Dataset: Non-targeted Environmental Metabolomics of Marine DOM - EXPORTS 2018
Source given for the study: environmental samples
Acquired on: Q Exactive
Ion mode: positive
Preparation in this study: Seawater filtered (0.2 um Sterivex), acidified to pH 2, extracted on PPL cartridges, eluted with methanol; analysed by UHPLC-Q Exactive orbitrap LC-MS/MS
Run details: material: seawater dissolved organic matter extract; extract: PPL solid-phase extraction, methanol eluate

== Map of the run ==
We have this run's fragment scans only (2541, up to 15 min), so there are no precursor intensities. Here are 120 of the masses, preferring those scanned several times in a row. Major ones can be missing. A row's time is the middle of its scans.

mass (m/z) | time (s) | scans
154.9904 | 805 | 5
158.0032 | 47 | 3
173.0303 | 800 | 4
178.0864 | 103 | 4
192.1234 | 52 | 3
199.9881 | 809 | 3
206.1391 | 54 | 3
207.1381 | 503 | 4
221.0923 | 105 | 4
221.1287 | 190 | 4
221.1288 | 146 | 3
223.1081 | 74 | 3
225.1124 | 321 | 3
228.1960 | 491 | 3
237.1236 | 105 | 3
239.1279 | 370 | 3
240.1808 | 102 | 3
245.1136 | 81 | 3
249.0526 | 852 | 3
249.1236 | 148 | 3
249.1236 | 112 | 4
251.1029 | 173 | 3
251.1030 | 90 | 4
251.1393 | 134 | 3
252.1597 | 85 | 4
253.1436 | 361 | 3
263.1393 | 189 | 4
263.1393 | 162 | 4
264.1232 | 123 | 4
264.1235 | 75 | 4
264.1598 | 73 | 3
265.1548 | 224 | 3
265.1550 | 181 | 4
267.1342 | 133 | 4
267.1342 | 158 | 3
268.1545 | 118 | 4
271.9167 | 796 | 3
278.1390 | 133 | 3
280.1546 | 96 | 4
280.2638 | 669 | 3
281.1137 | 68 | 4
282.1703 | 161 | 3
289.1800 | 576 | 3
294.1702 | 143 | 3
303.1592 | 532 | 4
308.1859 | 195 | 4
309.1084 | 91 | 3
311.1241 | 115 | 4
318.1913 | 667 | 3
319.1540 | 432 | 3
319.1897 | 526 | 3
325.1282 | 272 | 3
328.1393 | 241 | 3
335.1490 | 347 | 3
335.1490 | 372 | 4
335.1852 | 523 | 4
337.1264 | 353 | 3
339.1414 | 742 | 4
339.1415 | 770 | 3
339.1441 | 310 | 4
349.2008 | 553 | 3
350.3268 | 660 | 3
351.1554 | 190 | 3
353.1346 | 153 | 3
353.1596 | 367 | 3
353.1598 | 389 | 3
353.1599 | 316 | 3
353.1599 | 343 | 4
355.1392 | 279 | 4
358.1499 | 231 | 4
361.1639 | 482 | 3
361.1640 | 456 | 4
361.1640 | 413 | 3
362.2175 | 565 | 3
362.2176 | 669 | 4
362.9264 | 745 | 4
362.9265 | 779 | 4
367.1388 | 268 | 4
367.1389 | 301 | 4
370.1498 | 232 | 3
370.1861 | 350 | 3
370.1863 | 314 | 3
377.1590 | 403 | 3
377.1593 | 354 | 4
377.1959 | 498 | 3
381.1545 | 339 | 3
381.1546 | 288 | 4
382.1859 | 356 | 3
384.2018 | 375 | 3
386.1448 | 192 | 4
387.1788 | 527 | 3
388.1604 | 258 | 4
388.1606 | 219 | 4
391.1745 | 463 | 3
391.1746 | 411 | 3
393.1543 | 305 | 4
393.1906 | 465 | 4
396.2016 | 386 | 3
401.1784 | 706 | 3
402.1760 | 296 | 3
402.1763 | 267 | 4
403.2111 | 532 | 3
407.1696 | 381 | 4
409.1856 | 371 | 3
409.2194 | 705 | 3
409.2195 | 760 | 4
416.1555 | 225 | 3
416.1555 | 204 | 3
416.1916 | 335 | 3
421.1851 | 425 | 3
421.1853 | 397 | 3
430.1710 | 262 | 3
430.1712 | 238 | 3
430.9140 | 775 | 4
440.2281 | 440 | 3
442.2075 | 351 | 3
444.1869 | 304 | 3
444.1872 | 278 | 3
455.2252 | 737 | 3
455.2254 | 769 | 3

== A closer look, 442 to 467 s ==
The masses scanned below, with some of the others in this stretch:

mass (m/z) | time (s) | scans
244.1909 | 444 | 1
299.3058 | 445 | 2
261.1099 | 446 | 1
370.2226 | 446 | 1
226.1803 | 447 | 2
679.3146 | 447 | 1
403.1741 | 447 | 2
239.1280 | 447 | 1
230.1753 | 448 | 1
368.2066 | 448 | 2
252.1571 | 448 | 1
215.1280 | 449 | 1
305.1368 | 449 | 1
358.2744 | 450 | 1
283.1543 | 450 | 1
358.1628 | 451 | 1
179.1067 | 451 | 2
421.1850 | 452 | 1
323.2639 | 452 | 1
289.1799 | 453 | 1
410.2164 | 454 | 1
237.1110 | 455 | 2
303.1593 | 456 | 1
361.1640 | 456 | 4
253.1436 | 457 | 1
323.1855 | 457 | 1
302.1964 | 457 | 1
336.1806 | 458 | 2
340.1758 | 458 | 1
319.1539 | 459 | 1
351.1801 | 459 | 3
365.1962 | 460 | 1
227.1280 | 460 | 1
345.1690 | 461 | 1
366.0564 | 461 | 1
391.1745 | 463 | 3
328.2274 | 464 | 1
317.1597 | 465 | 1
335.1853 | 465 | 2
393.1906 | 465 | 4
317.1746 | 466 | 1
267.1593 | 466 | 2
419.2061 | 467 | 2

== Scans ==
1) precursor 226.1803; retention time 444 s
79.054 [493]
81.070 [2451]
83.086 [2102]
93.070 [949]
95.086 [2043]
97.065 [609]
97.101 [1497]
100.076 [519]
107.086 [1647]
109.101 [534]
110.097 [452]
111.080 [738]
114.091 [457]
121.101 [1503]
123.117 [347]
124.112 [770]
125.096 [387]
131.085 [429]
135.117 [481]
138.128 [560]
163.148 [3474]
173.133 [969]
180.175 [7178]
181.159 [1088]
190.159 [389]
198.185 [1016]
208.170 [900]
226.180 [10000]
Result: Level 3: related to the [M+H-H2O]+ ion of Brassylic acid, O=C(O)CCCCCCCCCCCC(=O)O, with +HN -O (-0.9840 Da). Ion formula C13H24NO2+. Likely change: O replaced by NH (such as acid to amide). Treat the relationship as a lead only.
Peaks: m/z 226.180 precursor; m/z 208.170 C13H22NO+ (loss of H2O); m/z 190.159 C13H20N+ (loss of 2 H2O); m/z 181.159 C12H21O+ (loss of CH3NO); m/z 180.175 C12H22N+ (loss of CH2O2); m/z 173.133 C13H17+ (loss of 2 H2O + NH3); m/z 163.148 C12H19+ (loss of CH5NO2); m/z 138.128 C9H16N+ (loss of C4H8O2); m/z 135.117 C10H15+ (loss of C3H9NO2); m/z 131.085 C10H11+; m/z 125.096 C8H13O+ (loss of C5H11NO); m/z 124.112 C8H14N+ (loss of C5H10O2); m/z 123.117 C9H15+ (loss of C4H9NO2); m/z 121.101 C9H13+ (loss of C4H11NO2); m/z 114.091 C6H12NO+ (loss of C7H12O); m/z 111.080 C7H11O+ (loss of C6H13NO); m/z 110.097 C7H12N+ (loss of C6H12O2); m/z 109.101 C8H13+ (loss of C5H11NO2); m/z 107.086 C8H11+ (loss of C5H13NO2); m/z 100.076 C5H10NO+ (loss of C8H14O); m/z 97.101 C7H13+ (loss of C6H11NO2); m/z 97.065 C6H9O+ (loss of C7H15NO); m/z 95.086 C7H11+ (loss of C6H13NO2); m/z 93.070 C7H9+ (loss of C6H15NO2); m/z 83.086 C6H11+ (loss of C7H13NO2); m/z 81.070 C6H9+ (loss of C7H15NO2); m/z 79.054 C6H7+ (loss of C7H17NO2)

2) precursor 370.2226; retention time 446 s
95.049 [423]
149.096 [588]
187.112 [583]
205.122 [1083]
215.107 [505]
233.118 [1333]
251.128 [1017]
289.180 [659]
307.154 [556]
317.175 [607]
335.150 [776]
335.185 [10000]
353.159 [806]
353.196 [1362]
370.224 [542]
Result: Ion C19H32NO6+, likely [M+NH4]+ of C19H28O6; structure open.
Peaks: m/z 370.224 precursor; m/z 353.196 C19H29O6+ (loss of NH3); m/z 335.185 C19H27O5+ (loss of H2O + NH3); m/z 317.175 C19H25O4+ (loss of 2 H2O + NH3); m/z 307.154 C17H23O5+; m/z 289.180 C18H25O3+; m/z 251.128 C14H19O4+ (loss of C5H13NO2); m/z 205.122 C13H17O2+ (loss of C6H15NO4); m/z 187.112 C13H15O+; m/z 149.096 C10H13O+; m/z 95.049 C6H7O+

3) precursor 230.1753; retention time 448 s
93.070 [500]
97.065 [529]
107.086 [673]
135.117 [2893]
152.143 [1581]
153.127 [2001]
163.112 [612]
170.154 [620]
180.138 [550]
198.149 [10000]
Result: Ion C12H24NO3+, likely [M+H]+ of C12H23NO3; structure open. Likely class: Fatty Acyls.
Peaks: m/z 198.149 C11H20NO2+ (loss of CH4O); m/z 180.138 C11H18NO+; m/z 170.154 C10H20NO+ (loss of C2H4O2); m/z 163.112 C11H15O+; m/z 153.127 C10H17O+ (loss of C2H7NO2); m/z 152.143 C10H18N+ (loss of C2H6O3); m/z 135.117 C10H15+; m/z 107.086 C8H11+; m/z 97.065 C6H9O+ (loss of C6H15NO2); m/z 93.070 C7H9+

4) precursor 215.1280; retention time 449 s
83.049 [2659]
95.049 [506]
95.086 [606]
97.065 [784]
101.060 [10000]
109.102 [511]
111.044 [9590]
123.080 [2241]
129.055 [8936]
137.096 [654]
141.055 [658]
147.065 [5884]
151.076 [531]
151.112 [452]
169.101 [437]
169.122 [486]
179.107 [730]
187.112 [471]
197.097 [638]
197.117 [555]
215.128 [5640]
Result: Ion C11H19O4+, likely [M+H]+ of C11H18O4; structure open.
Peaks: m/z 215.128 precursor; m/z 197.117 C11H17O3+ (loss of H2O); m/z 179.107 C11H15O2+ (loss of 2 H2O); m/z 169.122 C10H17O2+ (loss of CH2O2); m/z 151.112 C10H15O+ (loss of CH2O2 + H2O); m/z 151.076 C9H11O2+; m/z 147.065 C6H11O4+ (loss of C5H8); m/z 141.055 C7H9O3+ (loss of C4H10O); m/z 137.096 C9H13O+ (loss of C2H6O3); m/z 129.055 C6H9O3+ (loss of C5H10O); m/z 111.044 C6H7O2+ (loss of C5H12O2); m/z 109.102 C8H13+ (loss of C3H6O4); m/z 101.060 C5H9O2+ (loss of C6H10O2); m/z 97.065 C6H9O+ (loss of C5H10O3); m/z 95.086 C7H11+ (loss of C4H8O4); m/z 95.049 C6H7O+ (loss of C5H12O3); m/z 83.049 C5H7O+ (loss of C6H12O3)

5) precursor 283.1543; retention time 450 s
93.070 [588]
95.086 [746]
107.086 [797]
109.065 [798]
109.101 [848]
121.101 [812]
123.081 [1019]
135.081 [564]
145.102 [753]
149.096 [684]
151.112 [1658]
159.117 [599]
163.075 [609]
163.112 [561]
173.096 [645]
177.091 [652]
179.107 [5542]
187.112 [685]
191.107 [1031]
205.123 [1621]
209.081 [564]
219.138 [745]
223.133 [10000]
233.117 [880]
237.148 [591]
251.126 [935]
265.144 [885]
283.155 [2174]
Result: Ion C15H23O5+, likely [M+H]+ of C15H22O5; structure open.
Peaks: m/z 283.155 precursor; m/z 265.144 C15H21O4+ (loss of H2O); m/z 233.117 C14H17O3+; m/z 223.133 C13H19O3+ (loss of C2H4O2); m/z 219.138 C14H19O2+ (loss of CH2O2 + H2O); m/z 209.081 C11H13O4+ (loss of C4H10O); m/z 205.123 C13H17O2+ (loss of C2H6O3); m/z 191.107 C12H15O2+ (loss of C3H8O3); m/z 187.112 C13H15O+; m/z 179.107 C11H15O2+ (loss of C4H8O3); m/z 177.091 C11H13O2+ (loss of C4H10O3); m/z 173.096 C12H13O+; m/z 163.112 C11H15O+ (loss of C4H8O4); m/z 163.075 C10H11O2+ (loss of C5H12O3); m/z 159.117 C12H15+ (loss of C3H8O5); m/z 151.112 C10H15O+ (loss of C5H8O4); m/z 149.096 C10H13O+ (loss of C5H10O4); m/z 145.102 C11H13+ (loss of C4H10O5); m/z 135.081 C9H11O+ (loss of C6H12O4); m/z 121.101 C9H13+ (loss of C6H10O5); m/z 109.101 C8H13+ (loss of C7H10O5); m/z 109.065 C7H9O+ (loss of C8H14O4); m/z 107.086 C8H11+ (loss of C7H12O5); m/z 95.086 C7H11+ (loss of C8H12O5); m/z 93.070 C7H9+ (loss of C8H14O5)

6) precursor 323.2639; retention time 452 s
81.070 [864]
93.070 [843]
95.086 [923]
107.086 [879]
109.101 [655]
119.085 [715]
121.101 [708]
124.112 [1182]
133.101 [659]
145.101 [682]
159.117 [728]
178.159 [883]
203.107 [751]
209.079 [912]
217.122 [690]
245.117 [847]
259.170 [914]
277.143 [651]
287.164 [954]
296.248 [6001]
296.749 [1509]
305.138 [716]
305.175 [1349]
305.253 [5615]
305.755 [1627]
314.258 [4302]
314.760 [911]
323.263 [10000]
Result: Mass differences fit H2O to 305.253. By mass alone: 121.101 C9H13+, 119.085 C9H11+, 109.101 C8H13+, 107.086 C8H11+, 95.086 C7H11+, 93.070 C7H9+, 81.070 C6H9+.

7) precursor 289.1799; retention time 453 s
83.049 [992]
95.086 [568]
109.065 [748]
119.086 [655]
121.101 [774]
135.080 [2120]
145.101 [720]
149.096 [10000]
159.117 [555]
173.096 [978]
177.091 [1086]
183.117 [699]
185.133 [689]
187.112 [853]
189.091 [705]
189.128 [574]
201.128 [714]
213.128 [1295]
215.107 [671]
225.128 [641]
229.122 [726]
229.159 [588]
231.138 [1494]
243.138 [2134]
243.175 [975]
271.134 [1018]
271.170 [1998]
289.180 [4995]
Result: Ion formula C18H25O3+; adduct and structure open.
Peaks: m/z 289.180 precursor; m/z 271.170 C18H23O2+ (loss of H2O); m/z 243.175 C17H23O+ (loss of CH2O2); m/z 243.138 C16H19O2+ (loss of C2H6O); m/z 231.138 C15H19O2+ (loss of C3H6O); m/z 229.159 C16H21O+ (loss of C2H4O2); m/z 229.122 C15H17O2+ (loss of C3H8O); m/z 225.128 C16H17O+; m/z 215.107 C14H15O2+ (loss of C4H10O); m/z 213.128 C15H17O+ (loss of C3H8O2); m/z 201.128 C14H17O+ (loss of C4H8O2); m/z 189.128 C13H17O+ (loss of C5H8O2); m/z 189.091 C12H13O2+ (loss of C6H12O); m/z 187.112 C13H15O+ (loss of C5H10O2); m/z 185.133 C14H17+ (loss of C4H8O3); m/z 183.117 C14H15+ (loss of C4H10O3); m/z 177.091 C11H13O2+ (loss of C7H12O); m/z 173.096 C12H13O+ (loss of C6H12O2); m/z 159.117 C12H15+ (loss of C6H10O3); m/z 149.096 C10H13O+ (loss of C8H12O2); m/z 145.101 C11H13+ (loss of C7H12O3); m/z 135.080 C9H11O+ (loss of C9H14O2); m/z 121.101 C9H13+ (loss of C9H12O3); m/z 119.086 C9H11+ (loss of C9H14O3); m/z 109.065 C7H9O+ (loss of C11H16O2); m/z 95.086 C7H11+ (loss of C11H14O3); m/z 83.049 C5H7O+

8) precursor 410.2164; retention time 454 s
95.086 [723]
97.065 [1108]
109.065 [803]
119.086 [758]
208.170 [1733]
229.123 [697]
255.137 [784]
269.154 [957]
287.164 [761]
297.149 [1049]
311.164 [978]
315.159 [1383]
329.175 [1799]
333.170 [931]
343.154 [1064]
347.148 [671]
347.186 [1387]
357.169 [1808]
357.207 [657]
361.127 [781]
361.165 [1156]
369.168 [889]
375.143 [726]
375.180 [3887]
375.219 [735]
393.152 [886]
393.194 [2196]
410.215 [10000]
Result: Mass differences fit H2O + NH3 to 375.180. By mass alone: 119.086 C9H11+, 109.065 C7H9O+, 97.065 C6H9O+, 95.086 C7H11+.

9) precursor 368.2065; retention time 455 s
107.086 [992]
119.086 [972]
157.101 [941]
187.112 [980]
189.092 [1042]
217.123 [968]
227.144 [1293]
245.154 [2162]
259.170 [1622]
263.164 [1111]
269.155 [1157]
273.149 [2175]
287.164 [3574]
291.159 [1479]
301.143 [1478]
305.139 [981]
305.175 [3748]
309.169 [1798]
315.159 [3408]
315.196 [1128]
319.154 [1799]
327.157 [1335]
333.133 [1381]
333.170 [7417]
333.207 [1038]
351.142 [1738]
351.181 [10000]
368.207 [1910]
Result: Ion C19H30NO6+, likely [M+NH4]+ of C19H26O6; structure open.
Peaks: m/z 368.207 precursor; m/z 351.181 C19H27O6+ (loss of NH3); m/z 333.170 C19H25O5+ (loss of H2O + NH3); m/z 319.154 C18H23O5+; m/z 315.159 C19H23O4+ (loss of 2 H2O + NH3); m/z 309.169 C17H25O5+ (loss of C2H5NO); m/z 305.175 C18H25O4+ (loss of CH5NO2); m/z 305.139 C17H21O5+; m/z 301.143 C18H21O4+; m/z 291.159 C17H23O4+ (loss of C2H7NO2); m/z 287.164 C18H23O3+; m/z 273.149 C17H21O3+; m/z 269.155 C18H21O2+; m/z 263.164 C16H23O3+ (loss of C3H7NO3); m/z 259.170 C17H23O2+ (loss of C2H7NO4); m/z 245.154 C16H21O2+ (loss of C3H9NO4); m/z 217.123 C14H17O2+ (loss of C5H13NO4); m/z 189.092 C12H13O2+ (loss of C7H17NO4); m/z 187.112 C13H15O+ (loss of C6H15NO5); m/z 157.101 C12H13+; m/z 119.086 C9H11+; m/z 107.086 C8H11+

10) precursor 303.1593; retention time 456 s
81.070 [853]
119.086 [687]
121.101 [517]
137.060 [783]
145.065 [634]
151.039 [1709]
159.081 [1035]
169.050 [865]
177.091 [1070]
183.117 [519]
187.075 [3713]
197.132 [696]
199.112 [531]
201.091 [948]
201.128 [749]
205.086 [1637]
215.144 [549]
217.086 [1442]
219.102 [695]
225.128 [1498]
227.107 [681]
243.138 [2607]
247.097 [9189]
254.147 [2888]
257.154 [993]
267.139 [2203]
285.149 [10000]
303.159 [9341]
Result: Ion formula C18H23O4+; adduct and structure open.
Peaks: m/z 303.159 precursor; m/z 285.149 C18H21O3+ (loss of H2O); m/z 267.139 C18H19O2+ (loss of 2 H2O); m/z 257.154 C17H21O2+ (loss of CH2O2); m/z 247.097 C14H15O4+ (loss of C4H8); m/z 243.138 C16H19O2+ (loss of C2H4O2); m/z 227.107 C15H15O2+ (loss of C3H8O2); m/z 225.128 C16H17O+ (loss of C2H6O3); m/z 219.102 C13H15O3+ (loss of C5H8O); m/z 217.086 C13H13O3+ (loss of C5H10O); m/z 215.144 C15H19O+ (loss of C3H4O3); m/z 205.086 C12H13O3+ (loss of C6H10O); m/z 201.128 C14H17O+ (loss of C4H6O3); m/z 201.091 C13H13O2+ (loss of C5H10O2); m/z 199.112 C14H15O+ (loss of C4H8O3); m/z 197.132 C15H17+ (loss of C3H6O4); m/z 187.075 C12H11O2+ (loss of C6H12O2); m/z 183.117 C14H15+ (loss of C4H8O4); m/z 177.091 C11H13O2+ (loss of C7H10O2); m/z 169.050 C8H9O4+ (loss of C10H14); m/z 159.081 C11H11O+ (loss of C7H12O3); m/z 151.039 C8H7O3+ (loss of C10H16O); m/z 145.065 C10H9O+ (loss of C8H14O3); m/z 137.060 C8H9O2+ (loss of C10H14O2); m/z 121.101 C9H13+ (loss of C9H10O4); m/z 119.086 C9H11+ (loss of C9H12O4); m/z 81.070 C6H9+

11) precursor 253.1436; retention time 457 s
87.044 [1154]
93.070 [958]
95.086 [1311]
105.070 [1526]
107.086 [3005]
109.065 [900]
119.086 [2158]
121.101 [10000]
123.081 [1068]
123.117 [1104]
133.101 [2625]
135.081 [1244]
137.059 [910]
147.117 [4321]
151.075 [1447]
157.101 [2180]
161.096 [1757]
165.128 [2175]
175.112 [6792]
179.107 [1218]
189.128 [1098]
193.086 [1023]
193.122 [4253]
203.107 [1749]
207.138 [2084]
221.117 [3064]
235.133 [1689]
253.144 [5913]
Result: Ion formula C14H21O4+; adduct and structure open.
Peaks: m/z 253.144 precursor; m/z 235.133 C14H19O3+ (loss of H2O); m/z 221.117 C13H17O3+ (loss of CH4O); m/z 207.138 C13H19O2+ (loss of CH2O2); m/z 203.107 C13H15O2+; m/z 193.122 C12H17O2+ (loss of C2H4O2); m/z 193.086 C11H13O3+ (loss of C3H8O); m/z 189.128 C13H17O+ (loss of CH2O2 + H2O); m/z 179.107 C11H15O2+ (loss of C3H6O2); m/z 175.112 C12H15O+ (loss of C2H6O3); m/z 165.128 C11H17O+ (loss of C3H4O3); m/z 161.096 C11H13O+ (loss of C3H8O3); m/z 157.101 C12H13+; m/z 151.075 C9H11O2+ (loss of C5H10O2); m/z 147.117 C11H15+ (loss of C3H6O4); m/z 137.059 C8H9O2+ (loss of C6H12O2); m/z 135.081 C9H11O+ (loss of C5H10O3); m/z 133.101 C10H13+ (loss of C4H8O4); m/z 123.117 C9H15+ (loss of C5H6O4); m/z 121.101 C9H13+ (loss of C5H8O4); m/z 119.086 C9H11+ (loss of C5H10O4); m/z 109.065 C7H9O+ (loss of C7H12O3); m/z 107.086 C8H11+ (loss of C6H10O4); m/z 105.070 C8H9+ (loss of C6H12O4); m/z 95.086 C7H11+ (loss of C7H10O4); m/z 93.070 C7H9+ (loss of C7H12O4); m/z 87.044 C4H7O2+ (loss of C10H14O2)

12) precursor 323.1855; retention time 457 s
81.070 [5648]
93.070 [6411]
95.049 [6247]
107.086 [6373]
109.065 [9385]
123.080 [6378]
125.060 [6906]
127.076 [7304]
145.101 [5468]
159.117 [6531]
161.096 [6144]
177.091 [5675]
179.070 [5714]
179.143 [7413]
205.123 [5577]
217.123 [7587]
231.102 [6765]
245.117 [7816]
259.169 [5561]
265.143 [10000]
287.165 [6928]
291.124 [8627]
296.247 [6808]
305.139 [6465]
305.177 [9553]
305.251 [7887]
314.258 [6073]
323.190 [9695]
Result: Ion formula C18H27O5+; adduct and structure open.
Peaks: m/z 265.143 C15H21O4+ (loss of C3H6O); m/z 259.169 C17H23O2+ (loss of CH2O2 + H2O); m/z 245.117 C15H17O3+; m/z 217.123 C14H17O2+ (loss of C4H10O3); m/z 205.123 C13H17O2+ (loss of C5H10O3); m/z 179.143 C12H19O+ (loss of C6H8O4); m/z 179.070 C10H11O3+ (loss of C8H16O2); m/z 177.091 C11H13O2+ (loss of C7H14O3); m/z 161.096 C11H13O+ (loss of C7H14O4); m/z 159.117 C12H15+ (loss of C6H12O5); m/z 145.101 C11H13+ (loss of C7H14O5); m/z 127.076 C7H11O2+ (loss of C11H16O3); m/z 125.060 C7H9O2+ (loss of C11H18O3); m/z 109.065 C7H9O+; m/z 107.086 C8H11+; m/z 95.049 C6H7O+; m/z 93.070 C7H9+; m/z 81.070 C6H9+

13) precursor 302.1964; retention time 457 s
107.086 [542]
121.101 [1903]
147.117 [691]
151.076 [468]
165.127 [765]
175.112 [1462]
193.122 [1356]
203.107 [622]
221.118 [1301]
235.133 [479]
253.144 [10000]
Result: Ion formula C15H28NO5+; adduct and structure open.
Peaks: m/z 253.144 C14H21O4+; m/z 235.133 C14H19O3+; m/z 221.118 C13H17O3+; m/z 203.107 C13H15O2+; m/z 193.122 C12H17O2+; m/z 175.112 C12H15O+; m/z 165.127 C11H17O+ (loss of C4H11NO4); m/z 151.076 C9H11O2+; m/z 147.117 C11H15+; m/z 121.101 C9H13+ (loss of C6H15NO5); m/z 107.086 C8H11+ (loss of C7H17NO5)

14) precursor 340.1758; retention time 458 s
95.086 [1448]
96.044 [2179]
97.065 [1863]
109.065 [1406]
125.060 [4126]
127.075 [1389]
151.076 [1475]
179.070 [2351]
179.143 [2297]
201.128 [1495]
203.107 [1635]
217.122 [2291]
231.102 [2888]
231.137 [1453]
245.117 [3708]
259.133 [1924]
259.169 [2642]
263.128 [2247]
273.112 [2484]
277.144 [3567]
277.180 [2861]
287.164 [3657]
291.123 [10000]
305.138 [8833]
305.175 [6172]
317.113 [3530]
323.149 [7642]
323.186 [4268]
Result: Ion formula C17H26NO6+; adduct and structure open.
Peaks: m/z 323.149 C17H23O6+ (loss of NH3); m/z 305.138 C17H21O5+ (loss of H2O + NH3); m/z 291.123 C16H19O5+; m/z 277.144 C16H21O4+ (loss of CH5NO2); m/z 273.112 C16H17O4+; m/z 263.128 C15H19O4+ (loss of C2H7NO2); m/z 259.133 C16H19O3+; m/z 245.117 C15H17O3+; m/z 231.102 C14H15O3+; m/z 217.122 C14H17O2+ (loss of C3H9NO4); m/z 203.107 C13H15O2+ (loss of C4H11NO4); m/z 201.128 C14H17O+ (loss of C3H9NO5); m/z 179.143 C12H19O+ (loss of C5H7NO5); m/z 179.070 C10H11O3+ (loss of C7H15NO3); m/z 151.076 C9H11O2+ (loss of C8H15NO4); m/z 127.075 C7H11O2+; m/z 125.060 C7H9O2+; m/z 109.065 C7H9O+; m/z 97.065 C6H9O+; m/z 95.086 C7H11+

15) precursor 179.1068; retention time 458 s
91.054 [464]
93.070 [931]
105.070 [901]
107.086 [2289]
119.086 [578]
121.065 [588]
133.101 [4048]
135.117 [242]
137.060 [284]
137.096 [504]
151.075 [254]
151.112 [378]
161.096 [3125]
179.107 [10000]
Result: Elutes with scan 4, and the two masses fit one molecule, C11H18O4, as [M+H]+ there and [M+H-2H2O]+ here. So this ion is probably C11H15O2+.
Peaks: m/z 179.107 precursor; m/z 161.096 C11H13O+ (loss of H2O); m/z 151.112 C10H15O+ (loss of CO); m/z 151.075 C9H11O2+ (loss of C2H4); m/z 137.096 C9H13O+ (loss of C2H2O); m/z 137.060 C8H9O2+ (loss of C3H6); m/z 135.117 C10H15+ (loss of CO2); m/z 133.101 C10H13+ (loss of CH2O2); m/z 121.065 C8H9O+ (loss of C3H6O); m/z 119.086 C9H11+ (loss of C2H4O2); m/z 107.086 C8H11+ (loss of C3H4O2); m/z 105.070 C8H9+ (loss of C3H6O2); m/z 93.070 C7H9+ (loss of C4H6O2); m/z 91.054 C7H7+ (loss of C4H8O2)

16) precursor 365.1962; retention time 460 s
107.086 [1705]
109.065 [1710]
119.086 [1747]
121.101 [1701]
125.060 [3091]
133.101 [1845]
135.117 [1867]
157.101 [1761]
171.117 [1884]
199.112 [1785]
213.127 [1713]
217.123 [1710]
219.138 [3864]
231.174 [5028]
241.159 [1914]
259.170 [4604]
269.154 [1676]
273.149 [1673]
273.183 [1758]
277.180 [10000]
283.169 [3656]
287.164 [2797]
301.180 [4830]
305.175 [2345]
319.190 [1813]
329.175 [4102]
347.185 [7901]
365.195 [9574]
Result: Ion C20H29O6+, likely [M+H]+ of C20H28O6; structure open.
Peaks: m/z 365.195 precursor; m/z 347.185 C20H27O5+ (loss of H2O); m/z 329.175 C20H25O4+ (loss of 2 H2O); m/z 319.190 C19H27O4+ (loss of CH2O2); m/z 305.175 C18H25O4+ (loss of C2H4O2); m/z 301.180 C19H25O3+ (loss of CH2O2 + H2O); m/z 287.164 C18H23O3+ (loss of C2H6O3); m/z 283.169 C19H23O2+; m/z 277.180 C17H25O3+ (loss of C3H4O3); m/z 273.149 C17H21O3+ (loss of C3H8O3); m/z 269.154 C18H21O2+; m/z 259.170 C17H23O2+ (loss of C3H6O4); m/z 241.159 C17H21O+ (loss of C3H8O5); m/z 231.174 C16H23O+ (loss of C4H6O5); m/z 219.138 C14H19O2+ (loss of C6H10O4); m/z 217.123 C14H17O2+ (loss of C6H12O4); m/z 213.127 C15H17O+ (loss of C5H12O5); m/z 199.112 C14H15O+ (loss of C6H14O5); m/z 171.117 C13H15+ (loss of C7H14O6); m/z 157.101 C12H13+; m/z 135.117 C10H15+; m/z 133.101 C10H13+; m/z 125.060 C7H9O2+; m/z 121.101 C9H13+; m/z 119.086 C9H11+; m/z 109.065 C7H9O+; m/z 107.086 C8H11+

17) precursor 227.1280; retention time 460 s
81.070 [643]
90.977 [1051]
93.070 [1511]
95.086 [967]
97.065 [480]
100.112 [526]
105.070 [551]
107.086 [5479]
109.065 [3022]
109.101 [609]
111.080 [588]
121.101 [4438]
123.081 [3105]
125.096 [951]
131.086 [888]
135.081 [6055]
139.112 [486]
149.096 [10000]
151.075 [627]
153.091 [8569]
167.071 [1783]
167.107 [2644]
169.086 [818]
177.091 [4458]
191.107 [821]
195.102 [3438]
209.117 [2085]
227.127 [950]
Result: Ion C12H19O4+, likely [M+H]+ of C12H18O4; structure open.
Peaks: m/z 227.127 precursor; m/z 209.117 C12H17O3+ (loss of H2O); m/z 195.102 C11H15O3+ (loss of CH4O); m/z 191.107 C12H15O2+ (loss of 2 H2O); m/z 177.091 C11H13O2+; m/z 169.086 C9H13O3+ (loss of C3H6O); m/z 167.107 C10H15O2+ (loss of C2H4O2); m/z 167.071 C9H11O3+ (loss of C3H8O); m/z 153.091 C9H13O2+ (loss of C3H6O2); m/z 151.075 C9H11O2+ (loss of C3H8O2); m/z 149.096 C10H13O+ (loss of C2H6O3); m/z 139.112 C9H15O+ (loss of C3H4O3); m/z 135.081 C9H11O+ (loss of C3H8O3); m/z 131.086 C10H11+; m/z 125.096 C8H13O+ (loss of C4H6O3); m/z 121.101 C9H13+ (loss of C3H6O4); m/z 111.080 C7H11O+ (loss of C5H8O3); m/z 109.101 C8H13+ (loss of C4H6O4); m/z 109.065 C7H9O+ (loss of C5H10O3); m/z 107.086 C8H11+ (loss of C4H8O4); m/z 105.070 C8H9+ (loss of C4H10O4); m/z 97.065 C6H9O+ (loss of C6H10O3); m/z 95.086 C7H11+ (loss of C5H8O4); m/z 93.070 C7H9+ (loss of C5H10O4); m/z 81.070 C6H9+ (loss of C6H10O4)

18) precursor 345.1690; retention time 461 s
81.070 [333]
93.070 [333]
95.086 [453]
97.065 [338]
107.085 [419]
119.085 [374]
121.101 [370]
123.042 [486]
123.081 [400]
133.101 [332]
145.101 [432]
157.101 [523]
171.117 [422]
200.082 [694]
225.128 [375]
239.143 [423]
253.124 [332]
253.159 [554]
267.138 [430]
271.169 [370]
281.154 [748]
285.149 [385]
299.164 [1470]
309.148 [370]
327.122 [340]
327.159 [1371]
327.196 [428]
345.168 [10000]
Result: Ion formula C20H25O5+; adduct and structure open.
Peaks: m/z 345.168 precursor; m/z 327.159 C20H23O4+ (loss of H2O); m/z 309.148 C20H21O3+ (loss of 2 H2O); m/z 299.164 C19H23O3+ (loss of CH2O2); m/z 285.149 C18H21O3+ (loss of C2H4O2); m/z 281.154 C19H21O2+ (loss of CH2O2 + H2O); m/z 271.169 C18H23O2+ (loss of C2H2O3); m/z 267.138 C18H19O2+ (loss of C2H6O3); m/z 253.159 C18H21O+ (loss of C2H4O4); m/z 239.143 C17H19O+ (loss of C3H6O4); m/z 225.128 C16H17O+ (loss of C4H8O4); m/z 171.117 C13H15+ (loss of C7H10O5); m/z 157.101 C12H13+ (loss of C8H12O5); m/z 145.101 C11H13+; m/z 133.101 C10H13+; m/z 121.101 C9H13+; m/z 119.085 C9H11+; m/z 107.085 C8H11+; m/z 97.065 C6H9O+; m/z 95.086 C7H11+; m/z 93.070 C7H9+; m/z 81.070 C6H9+

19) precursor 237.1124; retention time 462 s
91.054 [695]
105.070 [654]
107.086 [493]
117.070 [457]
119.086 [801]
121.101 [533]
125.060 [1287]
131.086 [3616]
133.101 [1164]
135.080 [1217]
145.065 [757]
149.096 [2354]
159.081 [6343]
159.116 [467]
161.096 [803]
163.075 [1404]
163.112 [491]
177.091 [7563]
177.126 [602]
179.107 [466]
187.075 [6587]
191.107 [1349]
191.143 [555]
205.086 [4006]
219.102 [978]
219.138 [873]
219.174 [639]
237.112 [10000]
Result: Ion formula C13H17O4+; adduct and structure open.
Peaks: m/z 237.112 precursor; m/z 219.102 C13H15O3+ (loss of H2O); m/z 205.086 C12H13O3+ (loss of CH4O); m/z 191.107 C12H15O2+ (loss of CH2O2); m/z 187.075 C12H11O2+; m/z 179.107 C11H15O2+ (loss of C2H2O2); m/z 177.091 C11H13O2+ (loss of C2H4O2); m/z 163.112 C11H15O+ (loss of C2H2O3); m/z 163.075 C10H11O2+ (loss of C3H6O2); m/z 161.096 C11H13O+ (loss of C2H4O3); m/z 159.116 C12H15+ (loss of CH2O4); m/z 159.081 C11H11O+ (loss of C2H6O3); m/z 149.096 C10H13O+ (loss of C3H4O3); m/z 145.065 C10H9O+ (loss of C3H8O3); m/z 135.080 C9H11O+ (loss of C4H6O3); m/z 133.101 C10H13+ (loss of C3H4O4); m/z 131.086 C10H11+ (loss of C3H6O4); m/z 125.060 C7H9O2+ (loss of C6H8O2); m/z 121.101 C9H13+ (loss of C4H4O4); m/z 119.086 C9H11+ (loss of C4H6O4); m/z 117.070 C9H9+ (loss of C4H8O4); m/z 107.086 C8H11+ (loss of C5H6O4); m/z 105.070 C8H9+ (loss of C5H8O4); m/z 91.054 C7H7+ (loss of C6H10O4)

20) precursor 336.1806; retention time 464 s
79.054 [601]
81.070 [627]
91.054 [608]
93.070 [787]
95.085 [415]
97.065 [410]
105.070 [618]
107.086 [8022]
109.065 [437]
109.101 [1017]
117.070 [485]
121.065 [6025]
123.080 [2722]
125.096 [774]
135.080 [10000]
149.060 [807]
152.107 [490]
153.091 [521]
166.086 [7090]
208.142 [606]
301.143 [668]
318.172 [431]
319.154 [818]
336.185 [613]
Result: Ion formula C18H26NO5+; adduct and structure open.
Peaks: m/z 336.185 precursor; m/z 319.154 C18H23O5+ (loss of NH3); m/z 301.143 C18H21O4+ (loss of H2O + NH3); m/z 166.086 C9H12NO2+ (loss of C9H14O3); m/z 153.091 C9H13O2+ (loss of C9H13NO3); m/z 152.107 C9H14NO+ (loss of C9H12O4); m/z 149.060 C9H9O2+ (loss of C9H17NO3); m/z 135.080 C9H11O+; m/z 125.096 C8H13O+; m/z 121.065 C8H9O+; m/z 117.070 C9H9+; m/z 109.101 C8H13+; m/z 109.065 C7H9O+; m/z 107.086 C8H11+; m/z 105.070 C8H9+; m/z 97.065 C6H9O+; m/z 95.085 C7H11+; m/z 93.070 C7H9+; m/z 91.054 C7H7+; m/z 81.070 C6H9+; m/z 79.054 C6H7+

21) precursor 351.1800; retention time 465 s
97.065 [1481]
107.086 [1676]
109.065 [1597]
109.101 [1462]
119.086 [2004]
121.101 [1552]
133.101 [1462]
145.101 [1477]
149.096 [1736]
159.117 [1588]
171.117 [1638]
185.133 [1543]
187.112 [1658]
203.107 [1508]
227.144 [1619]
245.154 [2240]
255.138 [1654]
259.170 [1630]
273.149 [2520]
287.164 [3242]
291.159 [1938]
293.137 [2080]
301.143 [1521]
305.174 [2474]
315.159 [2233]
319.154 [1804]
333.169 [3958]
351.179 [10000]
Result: Ion C19H27O6+, likely [M+H]+ of C19H26O6; structure open.
Peaks: m/z 351.179 precursor; m/z 333.169 C19H25O5+ (loss of H2O); m/z 319.154 C18H23O5+ (loss of CH4O); m/z 315.159 C19H23O4+ (loss of 2 H2O); m/z 305.174 C18H25O4+ (loss of CH2O2); m/z 301.143 C18H21O4+; m/z 291.159 C17H23O4+ (loss of C2H4O2); m/z 287.164 C18H23O3+ (loss of CH2O2 + H2O); m/z 273.149 C17H21O3+ (loss of C2H6O3); m/z 259.170 C17H23O2+ (loss of C2H4O4); m/z 255.138 C17H19O2+; m/z 245.154 C16H21O2+ (loss of C3H6O4); m/z 227.144 C16H19O+ (loss of C3H8O5); m/z 203.107 C13H15O2+ (loss of C6H12O4); m/z 187.112 C13H15O+ (loss of C6H12O5); m/z 185.133 C14H17+ (loss of C5H10O6); m/z 171.117 C13H15+ (loss of C6H12O6); m/z 159.117 C12H15+ (loss of C7H12O6); m/z 149.096 C10H13O+; m/z 145.101 C11H13+; m/z 133.101 C10H13+; m/z 121.101 C9H13+; m/z 119.086 C9H11+; m/z 109.101 C8H13+; m/z 109.065 C7H9O+; m/z 107.086 C8H11+; m/z 97.065 C6H9O+

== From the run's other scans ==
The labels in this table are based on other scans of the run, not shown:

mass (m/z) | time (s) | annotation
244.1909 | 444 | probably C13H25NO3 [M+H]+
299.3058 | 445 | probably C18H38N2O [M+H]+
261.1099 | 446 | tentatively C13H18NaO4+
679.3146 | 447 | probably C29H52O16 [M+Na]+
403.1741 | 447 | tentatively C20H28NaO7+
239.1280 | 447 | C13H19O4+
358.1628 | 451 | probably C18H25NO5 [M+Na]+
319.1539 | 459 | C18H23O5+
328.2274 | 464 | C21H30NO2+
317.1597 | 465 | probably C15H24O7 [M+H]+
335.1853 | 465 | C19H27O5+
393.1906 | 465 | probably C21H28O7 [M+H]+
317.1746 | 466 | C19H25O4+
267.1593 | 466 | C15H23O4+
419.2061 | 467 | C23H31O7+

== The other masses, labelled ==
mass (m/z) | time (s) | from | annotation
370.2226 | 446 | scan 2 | probably C19H28O6 [M+NH4]+
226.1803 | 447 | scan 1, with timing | probably [M+H-H2O]+ of the molecule that gives 244.1909 (C13H25NO3)
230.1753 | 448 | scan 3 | probably C12H23NO3 [M+H]+
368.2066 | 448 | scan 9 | probably C19H26O6 [M+NH4]+
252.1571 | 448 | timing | probably [M+Na]+ of the molecule that gives 230.1753 (C12H23NO3)
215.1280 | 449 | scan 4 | probably C11H18O4 [M+H]+
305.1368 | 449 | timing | probably [M+Na]+ of the molecule that gives 283.1543 (C15H22O5)
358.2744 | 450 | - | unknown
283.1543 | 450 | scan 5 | probably C15H22O5 [M+H]+
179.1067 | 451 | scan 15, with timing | probably [M+H-2H2O]+ of the molecule that gives 215.1280 (C11H18O4)
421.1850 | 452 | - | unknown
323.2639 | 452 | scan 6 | unknown
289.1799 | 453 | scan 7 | C18H25O3+
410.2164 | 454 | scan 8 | unknown
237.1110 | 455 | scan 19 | C13H17O4+
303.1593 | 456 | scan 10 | C18H23O4+
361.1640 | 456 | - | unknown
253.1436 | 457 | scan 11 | C14H21O4+
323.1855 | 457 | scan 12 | C18H27O5+
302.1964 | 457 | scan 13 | C15H28NO5+
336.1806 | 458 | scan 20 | C18H26NO5+
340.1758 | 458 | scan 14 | C17H26NO6+
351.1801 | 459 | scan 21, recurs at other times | probably C19H26O6 [M+H]+ (perhaps background, or a peak's tail)
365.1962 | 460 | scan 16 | probably C20H28O6 [M+H]+
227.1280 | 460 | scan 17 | probably C12H18O4 [M+H]+
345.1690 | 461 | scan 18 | C20H25O5+
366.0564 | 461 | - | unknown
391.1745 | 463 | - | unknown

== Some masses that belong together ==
- At 444 s, 2 masses probably come from one molecule, C13H25NO3: 244.1909 [M+H]+ and 226.1803 [M+H-H2O]+.
- At 448 s, 2 masses probably come from one molecule, C12H23NO3: 230.1753 [M+H]+ and 252.1571 [M+Na]+.
- At 449 s, 2 masses probably come from one molecule, C11H18O4: 215.1280 [M+H]+ and 179.1067 [M+H-2H2O]+.
- At 450 s, 2 masses probably come from one molecule, C15H22O5: 283.1543 [M+H]+ and 305.1368 [M+Na]+.